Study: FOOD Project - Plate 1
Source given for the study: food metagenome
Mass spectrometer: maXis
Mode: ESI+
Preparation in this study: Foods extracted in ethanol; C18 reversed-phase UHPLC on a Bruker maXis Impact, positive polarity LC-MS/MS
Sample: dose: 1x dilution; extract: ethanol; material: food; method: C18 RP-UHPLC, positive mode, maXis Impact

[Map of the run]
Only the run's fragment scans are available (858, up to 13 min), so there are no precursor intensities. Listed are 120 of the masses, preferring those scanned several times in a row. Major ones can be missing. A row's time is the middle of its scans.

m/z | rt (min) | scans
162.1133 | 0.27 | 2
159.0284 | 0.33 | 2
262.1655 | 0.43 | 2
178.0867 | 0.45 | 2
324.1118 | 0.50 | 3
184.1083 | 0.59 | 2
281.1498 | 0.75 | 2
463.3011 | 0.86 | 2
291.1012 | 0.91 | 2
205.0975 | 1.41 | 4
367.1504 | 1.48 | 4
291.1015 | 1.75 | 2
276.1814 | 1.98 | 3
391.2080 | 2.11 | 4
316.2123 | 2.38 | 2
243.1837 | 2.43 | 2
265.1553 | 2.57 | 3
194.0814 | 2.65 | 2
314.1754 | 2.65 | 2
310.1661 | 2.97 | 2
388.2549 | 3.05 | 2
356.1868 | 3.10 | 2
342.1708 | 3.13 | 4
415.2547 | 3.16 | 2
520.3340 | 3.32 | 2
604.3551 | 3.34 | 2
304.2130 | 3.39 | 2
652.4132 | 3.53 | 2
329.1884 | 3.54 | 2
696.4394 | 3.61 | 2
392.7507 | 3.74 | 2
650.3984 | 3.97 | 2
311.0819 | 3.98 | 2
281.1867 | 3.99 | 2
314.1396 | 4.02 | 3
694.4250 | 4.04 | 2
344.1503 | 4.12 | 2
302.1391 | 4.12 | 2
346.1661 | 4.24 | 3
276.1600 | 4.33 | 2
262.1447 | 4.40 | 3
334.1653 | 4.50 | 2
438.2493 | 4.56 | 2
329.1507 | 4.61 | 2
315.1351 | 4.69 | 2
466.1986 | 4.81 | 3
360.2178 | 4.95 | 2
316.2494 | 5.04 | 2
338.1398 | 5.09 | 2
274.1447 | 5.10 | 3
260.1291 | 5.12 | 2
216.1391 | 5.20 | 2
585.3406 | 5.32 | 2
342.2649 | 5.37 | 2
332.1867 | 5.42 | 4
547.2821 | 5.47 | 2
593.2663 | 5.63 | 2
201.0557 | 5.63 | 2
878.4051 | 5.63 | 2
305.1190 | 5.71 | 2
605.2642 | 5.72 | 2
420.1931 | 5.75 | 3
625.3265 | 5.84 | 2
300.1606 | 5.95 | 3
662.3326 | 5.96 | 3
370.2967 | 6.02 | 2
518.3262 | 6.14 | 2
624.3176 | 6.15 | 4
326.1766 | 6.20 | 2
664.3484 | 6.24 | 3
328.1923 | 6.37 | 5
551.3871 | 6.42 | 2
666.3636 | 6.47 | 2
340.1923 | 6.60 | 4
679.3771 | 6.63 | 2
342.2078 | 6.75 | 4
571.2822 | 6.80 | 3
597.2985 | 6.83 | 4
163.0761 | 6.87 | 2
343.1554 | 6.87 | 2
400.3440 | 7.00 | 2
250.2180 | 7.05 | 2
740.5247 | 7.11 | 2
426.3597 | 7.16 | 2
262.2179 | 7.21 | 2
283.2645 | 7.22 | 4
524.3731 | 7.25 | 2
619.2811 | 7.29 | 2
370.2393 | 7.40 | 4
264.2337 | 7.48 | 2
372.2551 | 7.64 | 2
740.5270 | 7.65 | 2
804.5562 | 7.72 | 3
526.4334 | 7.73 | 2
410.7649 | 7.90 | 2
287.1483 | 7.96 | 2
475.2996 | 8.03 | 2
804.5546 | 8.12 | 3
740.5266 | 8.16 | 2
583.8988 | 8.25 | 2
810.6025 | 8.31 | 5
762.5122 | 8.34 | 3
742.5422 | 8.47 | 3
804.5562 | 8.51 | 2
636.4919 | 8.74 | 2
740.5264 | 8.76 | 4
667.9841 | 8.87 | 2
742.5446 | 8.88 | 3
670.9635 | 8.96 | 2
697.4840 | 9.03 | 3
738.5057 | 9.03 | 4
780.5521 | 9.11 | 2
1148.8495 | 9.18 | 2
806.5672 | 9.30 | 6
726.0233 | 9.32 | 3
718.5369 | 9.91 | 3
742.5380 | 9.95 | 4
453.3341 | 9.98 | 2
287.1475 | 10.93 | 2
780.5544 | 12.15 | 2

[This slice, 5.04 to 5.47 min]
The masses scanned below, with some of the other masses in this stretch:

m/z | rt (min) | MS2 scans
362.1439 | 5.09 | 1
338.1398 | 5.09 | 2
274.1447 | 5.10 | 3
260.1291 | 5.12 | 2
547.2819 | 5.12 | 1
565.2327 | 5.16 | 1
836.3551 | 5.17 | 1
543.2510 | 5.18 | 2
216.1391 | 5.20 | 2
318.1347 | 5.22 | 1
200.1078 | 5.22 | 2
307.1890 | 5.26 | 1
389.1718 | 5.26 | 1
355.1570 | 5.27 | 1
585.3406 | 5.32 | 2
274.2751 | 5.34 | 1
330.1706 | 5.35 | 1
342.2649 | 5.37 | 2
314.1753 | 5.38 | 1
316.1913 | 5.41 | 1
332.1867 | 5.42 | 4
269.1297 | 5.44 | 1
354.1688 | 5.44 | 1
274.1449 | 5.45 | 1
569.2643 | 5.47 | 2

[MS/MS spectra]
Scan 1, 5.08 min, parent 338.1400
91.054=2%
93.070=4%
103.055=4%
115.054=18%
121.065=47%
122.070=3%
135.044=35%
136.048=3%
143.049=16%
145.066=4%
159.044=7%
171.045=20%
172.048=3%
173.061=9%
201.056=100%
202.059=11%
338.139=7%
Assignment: Composition C20H20NO4+; not identified further. Class: Benzodioxoles.

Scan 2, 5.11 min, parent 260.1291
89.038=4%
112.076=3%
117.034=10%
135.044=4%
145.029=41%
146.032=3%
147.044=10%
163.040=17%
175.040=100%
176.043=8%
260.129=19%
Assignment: C15H17NO3, seen as [M+H]+. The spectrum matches Ilepcimide, O=C(C=Cc1ccc2c(c1)OCO2)N1CCCCC1 (MSI level 2). (Cinnamic acids and derivatives)

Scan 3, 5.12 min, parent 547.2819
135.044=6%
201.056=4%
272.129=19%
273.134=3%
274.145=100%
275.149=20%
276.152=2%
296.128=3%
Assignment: Composition C32H39N2O6+; not identified further. Class: Benzodioxoles.

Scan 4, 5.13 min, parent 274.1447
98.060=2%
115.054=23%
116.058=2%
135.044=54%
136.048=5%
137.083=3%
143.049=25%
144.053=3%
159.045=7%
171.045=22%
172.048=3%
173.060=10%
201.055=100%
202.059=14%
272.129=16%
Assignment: Peaks explained: 201.055 C12H9O3+, 143.049 C10H7O+, 135.044 C8H7O2+. [M+H]+ of Piperlonguminine (C16H19NO3); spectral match. CC(C)CNC(=O)C=CC=Cc1ccc2c(c1)OCO2. Belongs to Organoheterocyclic compounds > Benzodioxoles.

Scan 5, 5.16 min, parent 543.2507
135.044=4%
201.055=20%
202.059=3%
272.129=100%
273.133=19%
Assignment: Assigned product ions: 272.129 C16H18NO3+, 201.055 C12H9O3+. Composition C32H35N2O6+; not identified further. Class: Benzodioxoles.

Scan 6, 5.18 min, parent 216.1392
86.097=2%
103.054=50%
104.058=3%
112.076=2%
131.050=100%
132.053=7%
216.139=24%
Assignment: Composition C14H18NO+; not identified further. Class: Cinnamic acids and derivatives.

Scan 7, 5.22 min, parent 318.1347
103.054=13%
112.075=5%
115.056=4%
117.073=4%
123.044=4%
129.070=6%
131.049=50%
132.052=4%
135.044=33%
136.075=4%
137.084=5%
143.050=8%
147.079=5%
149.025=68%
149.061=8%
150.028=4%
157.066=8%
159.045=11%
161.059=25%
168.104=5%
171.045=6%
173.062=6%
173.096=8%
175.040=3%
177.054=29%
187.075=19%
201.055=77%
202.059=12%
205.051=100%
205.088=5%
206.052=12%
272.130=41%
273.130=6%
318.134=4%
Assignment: Tentatively Piperodione, O=C(CCC(=O)c1ccc2c(c1)OCO2)C(=O)N1CCCCC1 (C17H19NO5, [M+H]+).
Ranked candidates for C17H19NO5 [M+H]+:
- Piperodione, O=C(CCC(=O)c1ccc2c(c1)OCO2)C(=O)N1CCCCC1, p=0.55
- CC(C)C(NC(=O)C=CC=Cc1ccc2c(c1)OCO2)C(=O)O, p=0.03
- other, p=0.42

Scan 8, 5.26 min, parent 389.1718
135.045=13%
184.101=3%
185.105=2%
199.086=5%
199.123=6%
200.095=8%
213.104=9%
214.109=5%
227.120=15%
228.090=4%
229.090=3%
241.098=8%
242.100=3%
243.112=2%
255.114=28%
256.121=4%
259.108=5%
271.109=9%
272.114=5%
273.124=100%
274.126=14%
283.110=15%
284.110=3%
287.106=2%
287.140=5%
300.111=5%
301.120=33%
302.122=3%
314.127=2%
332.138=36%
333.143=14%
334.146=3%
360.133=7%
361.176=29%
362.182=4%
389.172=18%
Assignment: Ion formula probably C20H25N2O6+.

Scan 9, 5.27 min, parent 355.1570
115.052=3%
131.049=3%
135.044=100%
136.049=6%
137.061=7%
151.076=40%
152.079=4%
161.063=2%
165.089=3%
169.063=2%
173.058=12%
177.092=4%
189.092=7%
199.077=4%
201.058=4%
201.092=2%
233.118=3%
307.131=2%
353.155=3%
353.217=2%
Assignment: Composition C21H23O5+; not identified further.
Ranked candidates:
- COc1ccc(CC2COC=C2Cc2ccc3c(c2)OCO3)cc1OC as [M+H]+ (in silico), p=0.15
- 3,4-dimethoxy-3,4-desmethylenedioxycubebin, COc1ccc(CC2COC(O)C2Cc2ccc3c(c2)OCO3)cc1OC as [M+H-H2O]+, p=0.13
- 9-Hydroxy-3,4-dimethoxy-3',4'-methylenoxy-9,9'-epoxylignan, COc1ccc(CC2C(Cc3ccc4c(c3)OCO4)COC2O)cc1OC as [M+H-H2O]+, p=0.06
- other, p=0.66

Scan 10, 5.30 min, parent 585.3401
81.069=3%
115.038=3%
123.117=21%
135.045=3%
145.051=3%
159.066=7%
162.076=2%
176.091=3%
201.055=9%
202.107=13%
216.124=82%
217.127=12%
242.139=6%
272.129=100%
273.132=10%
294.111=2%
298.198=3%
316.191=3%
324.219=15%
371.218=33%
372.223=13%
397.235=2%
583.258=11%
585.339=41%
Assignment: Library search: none. Ranked ion formulas (unconfirmed): C29H49N2O10+ 0.42. By mass alone: 123.117 C9H15+.

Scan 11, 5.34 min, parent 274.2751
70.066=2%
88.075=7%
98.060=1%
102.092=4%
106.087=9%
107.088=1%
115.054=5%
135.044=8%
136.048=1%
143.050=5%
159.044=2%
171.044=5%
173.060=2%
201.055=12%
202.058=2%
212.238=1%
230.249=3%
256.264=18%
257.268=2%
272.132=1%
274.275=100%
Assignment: Composition C16H36NO2+; not identified further.

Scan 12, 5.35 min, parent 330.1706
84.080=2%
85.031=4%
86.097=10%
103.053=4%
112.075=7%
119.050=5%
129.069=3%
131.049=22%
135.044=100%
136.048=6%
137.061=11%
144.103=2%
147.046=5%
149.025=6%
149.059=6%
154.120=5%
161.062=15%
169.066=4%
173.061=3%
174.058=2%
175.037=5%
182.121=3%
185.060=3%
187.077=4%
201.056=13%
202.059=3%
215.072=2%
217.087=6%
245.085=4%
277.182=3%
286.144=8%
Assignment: C19H24NO4+; most likely C19H23NO4 as [M+H]+. No structure assigned.

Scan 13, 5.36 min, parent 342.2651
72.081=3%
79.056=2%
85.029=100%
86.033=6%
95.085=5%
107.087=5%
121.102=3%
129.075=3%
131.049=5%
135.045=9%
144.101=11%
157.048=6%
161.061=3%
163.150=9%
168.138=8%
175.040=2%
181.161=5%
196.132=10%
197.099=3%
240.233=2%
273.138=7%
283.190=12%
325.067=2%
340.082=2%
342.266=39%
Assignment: [M+H]+ of CAR 12:1, C19H35NO4 (rule-based lipid annotation). Double-bond position and branching are not determined.

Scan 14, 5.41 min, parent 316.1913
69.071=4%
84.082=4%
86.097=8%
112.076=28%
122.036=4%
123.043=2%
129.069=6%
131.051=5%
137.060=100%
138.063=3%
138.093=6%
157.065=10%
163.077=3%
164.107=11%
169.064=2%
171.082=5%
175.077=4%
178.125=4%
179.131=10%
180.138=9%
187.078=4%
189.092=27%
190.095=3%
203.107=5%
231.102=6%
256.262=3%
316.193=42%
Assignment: C19H26NO3+; most likely C19H25NO3 as [M+H]+. No structure assigned. Class: Phenols.
Ranked candidates for C19H25NO3 [M+H]+:
- COc1cc(CCC=CC=CC(=O)N2CCCCC2)ccc1O (in silico), p=0.18
- other, p=0.82

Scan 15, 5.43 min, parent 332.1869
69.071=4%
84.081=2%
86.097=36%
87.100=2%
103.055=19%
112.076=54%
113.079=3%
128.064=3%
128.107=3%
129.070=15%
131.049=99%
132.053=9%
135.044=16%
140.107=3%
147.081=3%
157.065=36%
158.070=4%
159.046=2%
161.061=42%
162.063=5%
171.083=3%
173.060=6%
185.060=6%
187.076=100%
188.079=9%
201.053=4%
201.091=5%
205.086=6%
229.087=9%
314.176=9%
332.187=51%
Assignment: Composition C19H26NO4+; not identified further. Class: Benzodioxoles.

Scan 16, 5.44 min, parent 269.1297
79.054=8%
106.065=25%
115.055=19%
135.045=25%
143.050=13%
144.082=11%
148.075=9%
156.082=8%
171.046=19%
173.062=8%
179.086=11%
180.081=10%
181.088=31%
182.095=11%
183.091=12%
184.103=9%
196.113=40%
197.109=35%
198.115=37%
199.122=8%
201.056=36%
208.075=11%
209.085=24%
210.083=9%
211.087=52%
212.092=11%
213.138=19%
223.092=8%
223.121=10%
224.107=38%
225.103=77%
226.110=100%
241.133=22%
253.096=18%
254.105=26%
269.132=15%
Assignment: C16H17N2O2+; most likely C16H16N2O2 as [M+H]+. No structure assigned.
Ranked candidates for C16H16N2O2 [M+H]+:
- CC1=CC(C)=NC1=C1C(=O)C(c2[nH]c(C)cc2C)C1=O, p=0.10
- CC1=CC(C)N2C(=O)C3=C4C(C)=CC(C)N4C(=O)C3=C12, p=0.03
- other, p=0.87

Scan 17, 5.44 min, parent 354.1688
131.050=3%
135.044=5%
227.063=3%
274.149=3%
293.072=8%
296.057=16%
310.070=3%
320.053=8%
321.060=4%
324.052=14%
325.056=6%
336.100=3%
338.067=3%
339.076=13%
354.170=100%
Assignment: Composition C19H25NNaO4+; not identified further. This ion alone may not settle the call.

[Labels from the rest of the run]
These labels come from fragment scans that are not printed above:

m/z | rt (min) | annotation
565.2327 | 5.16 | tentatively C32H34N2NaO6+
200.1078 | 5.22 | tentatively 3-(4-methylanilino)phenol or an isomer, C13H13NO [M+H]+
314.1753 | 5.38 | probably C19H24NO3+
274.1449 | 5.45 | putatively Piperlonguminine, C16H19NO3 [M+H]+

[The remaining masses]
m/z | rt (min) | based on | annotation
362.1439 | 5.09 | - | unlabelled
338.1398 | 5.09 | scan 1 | C20H20NO4+
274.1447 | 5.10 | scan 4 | putatively Piperlonguminine, C16H19NO3 [M+H]+
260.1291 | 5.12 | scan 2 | putatively Ilepcimide, C15H17NO3 [M+H]+
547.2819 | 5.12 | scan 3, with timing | probably [2M+H]+ of the molecule that gives 274.1447 (putatively Piperlonguminine)
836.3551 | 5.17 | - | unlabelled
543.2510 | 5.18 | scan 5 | C32H35N2O6+
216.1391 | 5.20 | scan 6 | C14H18NO+
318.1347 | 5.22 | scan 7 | tentatively Piperodione, C17H19NO5 [M+H]+
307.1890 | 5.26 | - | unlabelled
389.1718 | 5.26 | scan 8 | tentatively C20H25N2O6+
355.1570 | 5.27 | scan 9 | C21H23O5+
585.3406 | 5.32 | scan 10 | unlabelled
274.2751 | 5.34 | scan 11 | C16H36NO2+
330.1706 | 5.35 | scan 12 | probably C19H23NO4 [M+H]+
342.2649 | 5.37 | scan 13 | CAR 12:1, C19H35NO4 [M+H]+
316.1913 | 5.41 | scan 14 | probably C19H25NO3 [M+H]+
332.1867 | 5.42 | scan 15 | C19H26NO4+
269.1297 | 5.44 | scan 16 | probably C16H16N2O2 [M+H]+
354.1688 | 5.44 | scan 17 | probably C19H25NNaO4+
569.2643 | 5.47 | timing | probably [2M+Na]+ of the molecule that gives 274.1449 (putatively Piperlonguminine)

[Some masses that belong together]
- At 5.10 min, 2 masses probably come from one molecule, putatively Piperlonguminine (C16H19NO3): 274.1447 [M+H]+ and 547.2819 [2M+H]+.
- At 5.45 min, 2 masses probably come from one molecule, putatively Piperlonguminine (C16H19NO3): 274.1449 [M+H]+ and 569.2643 [2M+Na]+.